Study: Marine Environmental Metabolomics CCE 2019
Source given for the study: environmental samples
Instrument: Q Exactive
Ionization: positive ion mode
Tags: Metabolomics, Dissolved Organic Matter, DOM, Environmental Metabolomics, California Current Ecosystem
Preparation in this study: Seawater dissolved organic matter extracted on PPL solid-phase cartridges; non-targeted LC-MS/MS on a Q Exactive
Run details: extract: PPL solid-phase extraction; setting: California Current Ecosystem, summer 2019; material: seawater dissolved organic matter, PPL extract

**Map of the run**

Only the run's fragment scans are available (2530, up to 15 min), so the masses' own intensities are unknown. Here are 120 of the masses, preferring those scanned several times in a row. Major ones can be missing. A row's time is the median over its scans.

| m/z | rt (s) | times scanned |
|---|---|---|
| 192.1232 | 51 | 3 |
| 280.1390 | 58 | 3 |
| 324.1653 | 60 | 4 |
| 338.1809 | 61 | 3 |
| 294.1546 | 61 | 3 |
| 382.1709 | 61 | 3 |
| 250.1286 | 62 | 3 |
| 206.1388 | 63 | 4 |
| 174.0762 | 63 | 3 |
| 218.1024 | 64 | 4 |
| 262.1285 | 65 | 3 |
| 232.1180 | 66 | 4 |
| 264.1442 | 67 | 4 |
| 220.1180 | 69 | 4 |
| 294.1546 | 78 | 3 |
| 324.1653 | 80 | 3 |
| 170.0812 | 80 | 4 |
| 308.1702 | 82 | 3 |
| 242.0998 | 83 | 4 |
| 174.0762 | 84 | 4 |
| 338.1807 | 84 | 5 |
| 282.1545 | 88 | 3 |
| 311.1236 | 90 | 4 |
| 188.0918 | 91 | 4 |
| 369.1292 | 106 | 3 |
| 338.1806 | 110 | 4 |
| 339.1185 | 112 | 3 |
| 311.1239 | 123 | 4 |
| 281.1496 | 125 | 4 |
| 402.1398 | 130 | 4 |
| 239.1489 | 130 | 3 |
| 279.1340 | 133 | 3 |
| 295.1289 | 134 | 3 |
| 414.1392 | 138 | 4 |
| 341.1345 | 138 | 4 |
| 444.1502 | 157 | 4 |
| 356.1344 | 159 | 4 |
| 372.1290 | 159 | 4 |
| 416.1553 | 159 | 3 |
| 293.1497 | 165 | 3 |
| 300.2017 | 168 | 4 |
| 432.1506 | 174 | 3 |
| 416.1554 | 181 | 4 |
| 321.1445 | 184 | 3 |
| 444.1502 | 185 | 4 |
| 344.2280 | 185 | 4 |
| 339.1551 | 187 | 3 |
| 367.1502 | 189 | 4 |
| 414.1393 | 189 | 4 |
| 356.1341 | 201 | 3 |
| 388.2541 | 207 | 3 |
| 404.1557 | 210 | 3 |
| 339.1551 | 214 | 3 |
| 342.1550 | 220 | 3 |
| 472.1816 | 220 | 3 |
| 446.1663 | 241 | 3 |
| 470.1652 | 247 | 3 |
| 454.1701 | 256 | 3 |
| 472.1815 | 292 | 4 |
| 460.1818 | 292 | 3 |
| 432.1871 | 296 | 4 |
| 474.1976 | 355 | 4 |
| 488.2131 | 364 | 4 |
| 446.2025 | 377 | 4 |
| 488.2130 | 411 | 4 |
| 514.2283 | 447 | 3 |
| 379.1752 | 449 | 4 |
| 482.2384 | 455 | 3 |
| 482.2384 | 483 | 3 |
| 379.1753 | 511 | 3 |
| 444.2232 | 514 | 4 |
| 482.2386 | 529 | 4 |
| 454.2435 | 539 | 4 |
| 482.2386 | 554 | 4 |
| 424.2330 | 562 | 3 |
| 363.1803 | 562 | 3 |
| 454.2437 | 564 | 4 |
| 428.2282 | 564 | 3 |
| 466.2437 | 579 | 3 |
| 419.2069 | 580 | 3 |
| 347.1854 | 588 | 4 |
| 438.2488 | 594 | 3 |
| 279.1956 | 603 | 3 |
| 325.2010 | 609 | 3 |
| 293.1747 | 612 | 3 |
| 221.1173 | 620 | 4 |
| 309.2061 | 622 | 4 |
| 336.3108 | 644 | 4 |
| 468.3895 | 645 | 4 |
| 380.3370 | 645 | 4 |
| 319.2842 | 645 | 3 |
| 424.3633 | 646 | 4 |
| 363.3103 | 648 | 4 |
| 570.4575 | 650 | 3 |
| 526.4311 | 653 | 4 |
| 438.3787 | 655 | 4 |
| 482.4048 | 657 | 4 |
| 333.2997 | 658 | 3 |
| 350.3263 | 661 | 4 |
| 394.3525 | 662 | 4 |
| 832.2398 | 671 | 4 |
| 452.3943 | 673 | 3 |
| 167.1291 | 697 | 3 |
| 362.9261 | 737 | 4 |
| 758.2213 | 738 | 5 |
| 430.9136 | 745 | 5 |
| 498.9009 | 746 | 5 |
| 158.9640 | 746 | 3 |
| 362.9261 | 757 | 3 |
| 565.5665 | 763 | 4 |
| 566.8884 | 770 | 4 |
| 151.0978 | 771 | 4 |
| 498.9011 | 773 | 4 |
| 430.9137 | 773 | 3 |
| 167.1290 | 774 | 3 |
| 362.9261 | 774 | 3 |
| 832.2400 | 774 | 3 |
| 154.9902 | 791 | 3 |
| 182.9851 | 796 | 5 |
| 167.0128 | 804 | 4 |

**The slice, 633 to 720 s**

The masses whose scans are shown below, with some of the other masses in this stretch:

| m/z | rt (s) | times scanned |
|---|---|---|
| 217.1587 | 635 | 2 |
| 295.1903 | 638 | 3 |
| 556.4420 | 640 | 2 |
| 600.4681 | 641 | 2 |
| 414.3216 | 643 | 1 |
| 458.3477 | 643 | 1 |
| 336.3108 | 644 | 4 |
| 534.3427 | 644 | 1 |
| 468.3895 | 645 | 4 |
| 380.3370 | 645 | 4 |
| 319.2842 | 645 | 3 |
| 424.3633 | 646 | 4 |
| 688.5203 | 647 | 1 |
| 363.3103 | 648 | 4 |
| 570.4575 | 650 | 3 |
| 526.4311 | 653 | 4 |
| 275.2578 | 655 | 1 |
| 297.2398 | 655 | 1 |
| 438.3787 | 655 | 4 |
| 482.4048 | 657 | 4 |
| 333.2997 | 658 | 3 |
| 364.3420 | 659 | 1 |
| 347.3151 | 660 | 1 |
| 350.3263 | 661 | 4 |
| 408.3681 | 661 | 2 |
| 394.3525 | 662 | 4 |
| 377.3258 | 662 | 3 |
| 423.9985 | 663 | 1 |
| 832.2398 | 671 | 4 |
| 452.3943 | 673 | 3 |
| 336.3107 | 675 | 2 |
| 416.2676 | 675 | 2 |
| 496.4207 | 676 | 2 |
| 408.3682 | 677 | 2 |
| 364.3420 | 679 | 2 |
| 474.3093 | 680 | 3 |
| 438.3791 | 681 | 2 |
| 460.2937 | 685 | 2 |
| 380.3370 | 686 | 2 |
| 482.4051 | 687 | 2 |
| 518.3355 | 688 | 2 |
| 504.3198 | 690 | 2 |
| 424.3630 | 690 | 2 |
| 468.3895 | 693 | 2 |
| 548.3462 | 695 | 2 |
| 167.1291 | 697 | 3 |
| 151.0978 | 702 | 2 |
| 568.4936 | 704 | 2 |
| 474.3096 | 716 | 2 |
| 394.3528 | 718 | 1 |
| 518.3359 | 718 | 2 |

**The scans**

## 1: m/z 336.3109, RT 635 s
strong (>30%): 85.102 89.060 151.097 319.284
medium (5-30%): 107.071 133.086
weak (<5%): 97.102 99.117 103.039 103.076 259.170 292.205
Likely Triethylene Glycol Monododecyl Ether, CCCCCCCCCCCCOCCOCCOCCO or a close isomer (C18H38O4, [M+NH4]+). Likely class: Organooxygen compounds.
Peaks: 319.284 C18H39O4+ (loss of NH3); 151.097 C6H15O4+; 107.071 C4H11O3+; 99.117 C7H15+; 85.102 C6H13+

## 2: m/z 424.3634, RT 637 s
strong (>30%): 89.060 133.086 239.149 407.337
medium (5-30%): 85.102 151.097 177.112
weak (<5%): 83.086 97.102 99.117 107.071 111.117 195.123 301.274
Likely Laureth-5, CCCCCCCCCCCCOCCOCCOCCOCCOCCO or a close isomer (C22H46O6, [M+NH4]+). Likely class: Organooxygen compounds.
Peaks: 407.337 C22H47O6+ (loss of NH3); 239.149 C10H23O6+; 195.123 C8H19O5+; 151.097 C6H15O4+; 111.117 C8H15+; 97.102 C7H13+; 85.102 C6H13+

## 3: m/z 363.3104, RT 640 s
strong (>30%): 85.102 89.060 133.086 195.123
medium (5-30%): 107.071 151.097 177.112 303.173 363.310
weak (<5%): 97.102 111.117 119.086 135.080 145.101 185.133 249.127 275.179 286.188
[M+H]+ of C20H42O5; a weak lead is 3,6,9,12-Tetraoxatetracosan-1-ol, CCCCCCCCCCCCOCCOCCOCCOCCO or something close to it. Likely class: Organooxygen compounds.
Ranked candidates for C20H42O5 [M+H]+: 3,6,9,12-Tetraoxatetracosan-1-ol, CCCCCCCCCCCCOCCOCCOCCOCCO 29%; 2-[2-[2-[2-(3-methylundecoxy)ethoxy]ethoxy]ethoxy]ethanol, CCCCCCCCC(C)CCOCCOCCOCCOCCO 3%; something else 68%
Peaks: 363.310 C20H43O5+ (precursor); 195.123 C8H19O5+; 151.097 C6H15O4+; 145.101 C11H13+; 119.086 C9H11+; 111.117 C8H15+; 107.071 C4H11O3+; 97.102 C7H13+; 85.102 C6H13+

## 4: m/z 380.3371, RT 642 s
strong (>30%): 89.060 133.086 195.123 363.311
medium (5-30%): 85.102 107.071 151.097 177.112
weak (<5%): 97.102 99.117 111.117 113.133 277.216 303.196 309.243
Appears at about the same time as scan 3, and together they fit one molecule, C20H42O5, as [M+H]+ there and [M+NH4]+ here. Likely 3,6,9,12-Tetraoxatetracosan-1-ol, CCCCCCCCCCCCOCCOCCOCCOCCO or a close isomer (C20H42O5, [M+NH4]+). Likely class: Organooxygen compounds.
Peaks: 363.311 C20H43O5+ (loss of NH3); 195.123 C8H19O5+; 151.097 C6H15O4+; 107.071 C4H11O3+; 85.102 C6H13+

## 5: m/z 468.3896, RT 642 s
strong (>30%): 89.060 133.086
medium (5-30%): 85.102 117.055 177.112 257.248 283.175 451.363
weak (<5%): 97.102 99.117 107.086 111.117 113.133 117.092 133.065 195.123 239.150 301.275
Ion C24H54NO7+, likely [M+NH4]+ of C24H50O7; structure open. Likely class: Organooxygen compounds.
Ranked candidates for C24H50O7 [M+NH4]+: Hexaethylene glycol monododecyl ether, CCCCCCCCCCCCOCCOCCOCCOCCOCCOCCO 38%; CCCCCCCCCCC(C)OCCOCCOCCOCCOCCOCCO (in silico) 5%; something else 57%
Peaks: 451.363 C24H51O7+ (loss of NH3); 283.175 C12H27O7+; 257.248 C16H33O2+; 117.055 C5H9O3+; 97.102 C7H13+; 85.102 C6H13+

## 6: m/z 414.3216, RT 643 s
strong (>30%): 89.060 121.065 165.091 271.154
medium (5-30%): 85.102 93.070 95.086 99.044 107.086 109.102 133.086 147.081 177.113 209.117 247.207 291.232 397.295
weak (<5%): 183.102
Ion C23H44NO5+, likely [M+NH4]+ of C23H40O5; structure open.
Peaks: 397.295 C23H41O5+ (loss of NH3); 271.154 C14H23O5+; 183.102 C10H15O3+; 165.091 C10H13O2+; 147.081 C10H11O+; 121.065 C8H9O+; 109.102 C8H13+; 107.086 C8H11+; 99.044 C5H7O2+; 95.086 C7H11+; 93.070 C7H9+; 85.102 C6H13+

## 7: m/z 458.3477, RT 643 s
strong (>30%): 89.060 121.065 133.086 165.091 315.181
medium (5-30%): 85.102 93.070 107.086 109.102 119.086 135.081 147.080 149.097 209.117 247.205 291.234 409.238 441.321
Ion C25H48NO6+, likely [M+NH4]+ of C25H44O6; structure open. Likely class: Benzene and substituted derivatives.
Ranked candidates for C25H44O6 [M+NH4]+: CCCCCCC(C)(C)c1ccc(OCCOCCOCCOCCOCCO)cc1 28%; CCCCCCCCCc1ccc(OCCOCCOCCOCCOCCO)cc1 14%; something else 58%
Peaks: 315.181 C16H27O6+; 165.091 C10H13O2+; 149.097 C10H13O+; 147.080 C10H11O+; 135.081 C9H11O+; 121.065 C8H9O+; 119.086 C9H11+; 109.102 C8H13+; 107.086 C8H11+; 93.070 C7H9+; 85.102 C6H13+

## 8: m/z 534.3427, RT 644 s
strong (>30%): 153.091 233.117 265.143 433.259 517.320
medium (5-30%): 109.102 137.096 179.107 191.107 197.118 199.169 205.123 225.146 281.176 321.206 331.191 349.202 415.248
Ion C30H48NO7+, likely [M+NH4]+ of C30H44O7; structure open.
Peaks: 517.320 C30H45O7+ (loss of NH3); 433.259 C25H37O6+; 415.248 C25H35O5+; 349.202 C20H29O5+; 331.191 C20H27O4+; 321.206 C19H29O4+; 281.176 C16H25O4+; 233.117 C14H17O3+; 205.123 C13H17O2+; 197.118 C11H17O3+; 191.107 C12H15O2+; 179.107 C11H15O2+; 153.091 C9H13O2+; 137.096 C9H13O+; 109.102 C8H13+

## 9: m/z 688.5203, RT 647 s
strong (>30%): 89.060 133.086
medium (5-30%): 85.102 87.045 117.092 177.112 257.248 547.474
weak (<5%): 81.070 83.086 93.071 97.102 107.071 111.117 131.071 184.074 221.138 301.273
[M+NH4]+ of C34H70O12; a weak lead is CCCCCCCCCCCCOCCOCCOCCOCCOCCOCCOCCOCCOCCOCCOCCO or something close to it. Likely class: Organooxygen compounds.
Peaks: 257.248 C16H33O2+; 177.112 C8H17O4+; 133.086 C6H13O3+; 117.092 C6H13O2+; 97.102 C7H13+; 89.060 C4H9O2+; 87.045 C4H7O2+; 85.102 C6H13+

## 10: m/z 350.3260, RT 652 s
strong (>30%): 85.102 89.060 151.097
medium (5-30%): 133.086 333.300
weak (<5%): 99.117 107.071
[M+NH4]+ of C19H40O4; a weak lead is 2-[2-(2-tridecoxyethoxy)ethoxy]ethanol, CCCCCCCCCCCCCOCCOCCOCCO or something close to it. Likely class: Organooxygen compounds.
Peaks: 333.300 C19H41O4+ (loss of NH3); 151.097 C6H15O4+; 107.071 C4H11O3+; 85.102 C6H13+

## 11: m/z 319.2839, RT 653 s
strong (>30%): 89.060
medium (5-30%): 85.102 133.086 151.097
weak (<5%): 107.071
This mass peaks at the same time as that of scan 1, and together they fit one molecule, C18H38O4, as [M+NH4]+ there and [M+H]+ here. [M+H]+ of Triethylene Glycol Monododecyl Ether (C18H38O4); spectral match. CCCCCCCCCCCCOCCOCCOCCO Branching and double-bond position are not determined by this spectrum.
Peaks: 151.097 C6H15O4+; 107.071 C4H11O3+; 85.102 C6H13+

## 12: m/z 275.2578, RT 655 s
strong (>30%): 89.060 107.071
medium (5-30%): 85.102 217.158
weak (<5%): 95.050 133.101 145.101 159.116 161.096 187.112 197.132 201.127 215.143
[M+H]+ of C16H34O3; a weak lead is 2-(2-dodecoxyethoxy)ethanol, CCCCCCCCCCCCOCCOCCO or something close to it.
Peaks: 107.071 C4H11O3+; 85.102 C6H13+

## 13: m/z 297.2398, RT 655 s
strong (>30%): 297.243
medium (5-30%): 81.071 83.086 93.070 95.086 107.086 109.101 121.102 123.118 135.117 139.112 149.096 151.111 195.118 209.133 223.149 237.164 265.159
Appears at about the same time as scan 12, and the two masses fit one molecule, C16H34O3, as [M+H]+ there and [M+Na]+ here. The ion is then C16H34NaO3+.

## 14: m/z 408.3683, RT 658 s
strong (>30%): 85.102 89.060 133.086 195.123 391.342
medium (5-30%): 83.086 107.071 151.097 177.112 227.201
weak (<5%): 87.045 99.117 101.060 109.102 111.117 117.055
[M+NH4]+ of C22H46O5; a weak lead is 2-[2-[2-(2-tetradecoxyethoxy)ethoxy]ethoxy]ethanol, CCCCCCCCCCCCCCOCCOCCOCCOCCO or something close to it. Likely class: Organooxygen compounds.
Peaks: 391.342 C22H47O5+ (loss of NH3); 195.123 C8H19O5+; 151.097 C6H15O4+; 107.071 C4H11O3+; 101.060 C5H9O2+; 85.102 C6H13+; 83.086 C6H11+

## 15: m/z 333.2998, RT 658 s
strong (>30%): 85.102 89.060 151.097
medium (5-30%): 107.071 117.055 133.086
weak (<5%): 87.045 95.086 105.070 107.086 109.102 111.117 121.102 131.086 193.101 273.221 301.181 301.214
Comes out with scan 10, and together they fit one molecule, C19H40O4, as [M+NH4]+ there and [M+H]+ here. [M+H]+ of C19H40O4; a weak lead is 2-[2-(2-tridecoxyethoxy)ethoxy]ethanol, CCCCCCCCCCCCCOCCOCCOCCO or something close to it. Likely class: Organooxygen compounds.
Peaks: 151.097 C6H15O4+; 117.055 C5H9O3+; 107.071 C4H11O3+; 85.102 C6H13+

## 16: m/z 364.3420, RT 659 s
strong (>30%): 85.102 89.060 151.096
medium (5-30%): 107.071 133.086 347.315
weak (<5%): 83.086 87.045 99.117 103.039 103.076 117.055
[M+NH4]+ of C20H42O4; a weak lead is 2-[2-(2-tetradecoxyethoxy)ethoxy]ethanol, CCCCCCCCCCCCCCOCCOCCOCCO or something close to it. Likely class: Organooxygen compounds.
Peaks: 151.096 C6H15O4+; 107.071 C4H11O3+; 85.102 C6H13+

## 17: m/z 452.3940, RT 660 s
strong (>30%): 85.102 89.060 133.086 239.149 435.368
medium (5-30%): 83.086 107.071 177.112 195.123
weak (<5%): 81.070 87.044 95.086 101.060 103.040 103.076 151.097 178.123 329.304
Likely CCCCCCCCCCCCCCOCCOCCOCCOCCOCCO or a close isomer (C24H50O6, [M+NH4]+). Likely class: Organooxygen compounds.
Peaks: 435.368 C24H51O6+ (loss of NH3); 195.123 C8H19O5+; 151.097 C6H15O4+; 107.071 C4H11O3+; 101.060 C5H9O2+; 85.102 C6H13+; 83.086 C6H11+; 81.070 C6H9+

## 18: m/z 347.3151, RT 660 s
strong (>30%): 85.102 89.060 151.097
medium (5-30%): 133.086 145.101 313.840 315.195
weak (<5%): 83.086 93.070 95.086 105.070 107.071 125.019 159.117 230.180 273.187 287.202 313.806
Elutes with scan 16, and together they fit one molecule, C20H42O4, as [M+NH4]+ there and [M+H]+ here. Likely 2-[2-(2-tetradecoxyethoxy)ethoxy]ethanol, CCCCCCCCCCCCCCOCCOCCOCCO or a close isomer (C20H42O4, [M+H]+). Likely class: Organooxygen compounds.
Peaks: 151.097 C6H15O4+; 107.071 C4H11O3+; 105.070 C8H9+; 95.086 C7H11+; 93.070 C7H9+; 85.102 C6H13+; 83.086 C6H11+

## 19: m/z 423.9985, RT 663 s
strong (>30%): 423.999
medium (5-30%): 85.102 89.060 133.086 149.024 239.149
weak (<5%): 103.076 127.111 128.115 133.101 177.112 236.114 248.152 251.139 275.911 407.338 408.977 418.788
Fragments with one fitting formula: 133.101 C10H13+, 103.076 C5H11O2+, 89.060 C4H9O2+, 85.102 C6H13+. Commonly read as 89.060 (polyethylene glycol unit), though other structures fit.

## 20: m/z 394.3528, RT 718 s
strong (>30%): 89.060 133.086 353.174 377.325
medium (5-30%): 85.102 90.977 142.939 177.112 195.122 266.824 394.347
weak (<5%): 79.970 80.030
Ion C21H48NO5+, likely [M+NH4]+ of C21H44O5; structure open. Likely class: Organooxygen compounds. A better scan would help confirm this.
Ranked candidates for C21H44O5 [M+NH4]+: 2-[2-[2-(2-tridecoxyethoxy)ethoxy]ethoxy]ethanol, CCCCCCCCCCCCCOCCOCCOCCOCCO 12%; 2-[2-[2-(2-tridecan-7-yloxyethoxy)ethoxy]ethoxy]ethanol, CCCCCCC(CCCCCC)OCCOCCOCCOCCO 6%; CCCCCCCCCCCC(C)OCCOCCOCCOCCO (in silico) 4%; something else 78%
Peaks: 85.102 C6H13+

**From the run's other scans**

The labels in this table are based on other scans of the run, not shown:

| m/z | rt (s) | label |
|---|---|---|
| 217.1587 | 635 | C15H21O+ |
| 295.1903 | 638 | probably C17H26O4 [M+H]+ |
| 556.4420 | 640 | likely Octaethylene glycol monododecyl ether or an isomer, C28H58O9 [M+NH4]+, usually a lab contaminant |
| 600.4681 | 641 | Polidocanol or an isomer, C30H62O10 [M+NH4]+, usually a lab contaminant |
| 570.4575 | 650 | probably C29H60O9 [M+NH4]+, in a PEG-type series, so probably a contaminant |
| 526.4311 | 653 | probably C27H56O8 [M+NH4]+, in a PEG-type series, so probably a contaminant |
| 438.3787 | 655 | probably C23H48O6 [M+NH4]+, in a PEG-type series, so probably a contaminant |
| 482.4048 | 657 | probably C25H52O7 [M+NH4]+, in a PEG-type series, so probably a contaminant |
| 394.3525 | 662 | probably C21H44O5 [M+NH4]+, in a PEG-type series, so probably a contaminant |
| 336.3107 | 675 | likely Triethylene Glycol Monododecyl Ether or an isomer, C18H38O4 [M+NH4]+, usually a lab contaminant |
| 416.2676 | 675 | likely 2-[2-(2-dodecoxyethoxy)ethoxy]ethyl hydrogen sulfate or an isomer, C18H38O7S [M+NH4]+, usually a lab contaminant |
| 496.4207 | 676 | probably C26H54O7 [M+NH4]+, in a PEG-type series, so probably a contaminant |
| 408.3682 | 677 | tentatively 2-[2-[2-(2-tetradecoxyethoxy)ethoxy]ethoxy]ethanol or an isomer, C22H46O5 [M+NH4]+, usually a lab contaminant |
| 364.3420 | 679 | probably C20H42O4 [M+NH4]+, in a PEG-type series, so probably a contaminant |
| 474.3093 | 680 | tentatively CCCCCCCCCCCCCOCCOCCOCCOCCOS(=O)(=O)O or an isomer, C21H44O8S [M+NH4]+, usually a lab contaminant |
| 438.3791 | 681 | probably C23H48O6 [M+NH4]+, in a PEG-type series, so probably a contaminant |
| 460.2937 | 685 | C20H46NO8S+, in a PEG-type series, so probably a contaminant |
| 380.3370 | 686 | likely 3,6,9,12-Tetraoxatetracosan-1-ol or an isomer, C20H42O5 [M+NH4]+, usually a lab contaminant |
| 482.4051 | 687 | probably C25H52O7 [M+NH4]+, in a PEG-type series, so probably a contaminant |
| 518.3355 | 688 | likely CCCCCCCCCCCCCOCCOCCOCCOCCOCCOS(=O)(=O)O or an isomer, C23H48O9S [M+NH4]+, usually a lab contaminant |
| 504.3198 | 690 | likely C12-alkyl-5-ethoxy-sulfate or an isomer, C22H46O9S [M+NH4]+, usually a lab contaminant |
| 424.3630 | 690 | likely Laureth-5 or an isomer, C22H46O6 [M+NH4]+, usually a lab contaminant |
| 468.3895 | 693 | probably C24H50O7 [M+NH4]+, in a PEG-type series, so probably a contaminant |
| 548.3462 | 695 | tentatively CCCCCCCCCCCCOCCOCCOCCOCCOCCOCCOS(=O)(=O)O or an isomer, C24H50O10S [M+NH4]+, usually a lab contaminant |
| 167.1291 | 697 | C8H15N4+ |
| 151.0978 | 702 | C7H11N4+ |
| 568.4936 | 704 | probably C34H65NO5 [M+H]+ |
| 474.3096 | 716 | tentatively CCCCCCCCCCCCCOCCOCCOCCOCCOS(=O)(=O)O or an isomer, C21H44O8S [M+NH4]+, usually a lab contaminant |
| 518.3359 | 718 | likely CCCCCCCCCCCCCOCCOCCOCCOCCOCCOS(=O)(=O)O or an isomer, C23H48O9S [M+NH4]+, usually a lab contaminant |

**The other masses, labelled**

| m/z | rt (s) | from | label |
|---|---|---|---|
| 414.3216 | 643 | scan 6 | probably C23H40O5 [M+NH4]+ |
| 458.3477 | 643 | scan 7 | probably C25H44O6 [M+NH4]+ |
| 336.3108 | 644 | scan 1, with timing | probably [M+NH4]+ of the molecule that gives 319.2842 (putatively Triethylene Glycol Monododecyl Ether or an isomer), usually a lab contaminant |
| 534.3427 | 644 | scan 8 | probably C30H44O7 [M+NH4]+ |
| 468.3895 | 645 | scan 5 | probably C24H50O7 [M+NH4]+, in a PEG-type series, so probably a contaminant |
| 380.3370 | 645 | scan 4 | likely 3,6,9,12-Tetraoxatetracosan-1-ol or an isomer, C20H42O5 [M+NH4]+, usually a lab contaminant |
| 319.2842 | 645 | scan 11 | putatively Triethylene Glycol Monododecyl Ether or an isomer, C18H38O4 [M+H]+, usually a lab contaminant |
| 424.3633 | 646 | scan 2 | likely Laureth-5 or an isomer, C22H46O6 [M+NH4]+, usually a lab contaminant |
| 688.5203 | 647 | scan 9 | tentatively CCCCCCCCCCCCOCCOCCOCCOCCOCCOCCOCCOCCOCCOCCOCCO or an isomer, C34H70O12 [M+NH4]+, usually a lab contaminant |
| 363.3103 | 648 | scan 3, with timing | probably [M+H]+ of the molecule that gives 380.3370 (likely 3,6,9,12-Tetraoxatetracosan-1-ol or an isomer), usually a lab contaminant |
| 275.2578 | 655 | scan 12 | tentatively 2-(2-dodecoxyethoxy)ethanol or an isomer, C16H34O3 [M+H]+, usually a lab contaminant |
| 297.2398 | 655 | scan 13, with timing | probably [M+Na]+ of the molecule that gives 275.2578 (tentatively 2-(2-dodecoxyethoxy)ethanol or an isomer), usually a lab contaminant |
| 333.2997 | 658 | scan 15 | tentatively 2-[2-(2-tridecoxyethoxy)ethoxy]ethanol or an isomer, C19H40O4 [M+H]+, usually a lab contaminant |
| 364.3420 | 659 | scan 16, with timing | probably [M+NH4]+ of the molecule that gives 347.3151 (likely 2-[2-(2-tetradecoxyethoxy)ethoxy]ethanol or an isomer), usually a lab contaminant |
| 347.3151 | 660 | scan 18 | likely 2-[2-(2-tetradecoxyethoxy)ethoxy]ethanol or an isomer, C20H42O4 [M+H]+, usually a lab contaminant |
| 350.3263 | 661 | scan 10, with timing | probably [M+NH4]+ of the molecule that gives 333.2997 (tentatively 2-[2-(2-tridecoxyethoxy)ethoxy]ethanol or an isomer), usually a lab contaminant |
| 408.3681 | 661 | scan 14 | tentatively 2-[2-[2-(2-tetradecoxyethoxy)ethoxy]ethoxy]ethanol or an isomer, C22H46O5 [M+NH4]+, usually a lab contaminant |
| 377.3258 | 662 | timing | probably [M+H]+ of the molecule that gives 394.3525 (C21H44O5), in a PEG-type series, so probably a contaminant |
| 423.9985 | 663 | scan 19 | not assigned |
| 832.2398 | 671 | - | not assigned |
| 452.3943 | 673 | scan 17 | likely CCCCCCCCCCCCCCOCCOCCOCCOCCOCCO or an isomer, C24H50O6 [M+NH4]+, usually a lab contaminant |
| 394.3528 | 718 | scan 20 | probably C21H44O5 [M+NH4]+, in a PEG-type series, so probably a contaminant |

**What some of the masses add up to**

- At 645 s, 2 masses probably come from one molecule, likely 3,6,9,12-Tetraoxatetracosan-1-ol or an isomer (C20H42O5), usually a lab contaminant: 380.3370 [M+NH4]+ and 363.3103 [M+H]+.
- At 645 s, 2 masses probably come from one molecule, putatively Triethylene Glycol Monododecyl Ether or an isomer (C18H38O4), usually a lab contaminant: 319.2842 [M+H]+ and 336.3108 [M+NH4]+.
- At 655 s, 2 masses probably come from one molecule, tentatively 2-(2-dodecoxyethoxy)ethanol or an isomer (C16H34O3), usually a lab contaminant: 275.2578 [M+H]+ and 297.2398 [M+Na]+.
- At 658 s, 2 masses probably come from one molecule, tentatively 2-[2-(2-tridecoxyethoxy)ethoxy]ethanol or an isomer (C19H40O4), usually a lab contaminant: 333.2997 [M+H]+ and 350.3263 [M+NH4]+.
- At 660 s, 2 masses probably come from one molecule, likely 2-[2-(2-tetradecoxyethoxy)ethoxy]ethanol or an isomer (C20H42O4), usually a lab contaminant: 347.3151 [M+H]+ and 364.3420 [M+NH4]+.
- At 662 s, 2 masses probably come from one molecule, C21H44O5, in a PEG-type series, so probably a contaminant: 394.3525 [M+NH4]+ and 377.3258 [M+H]+.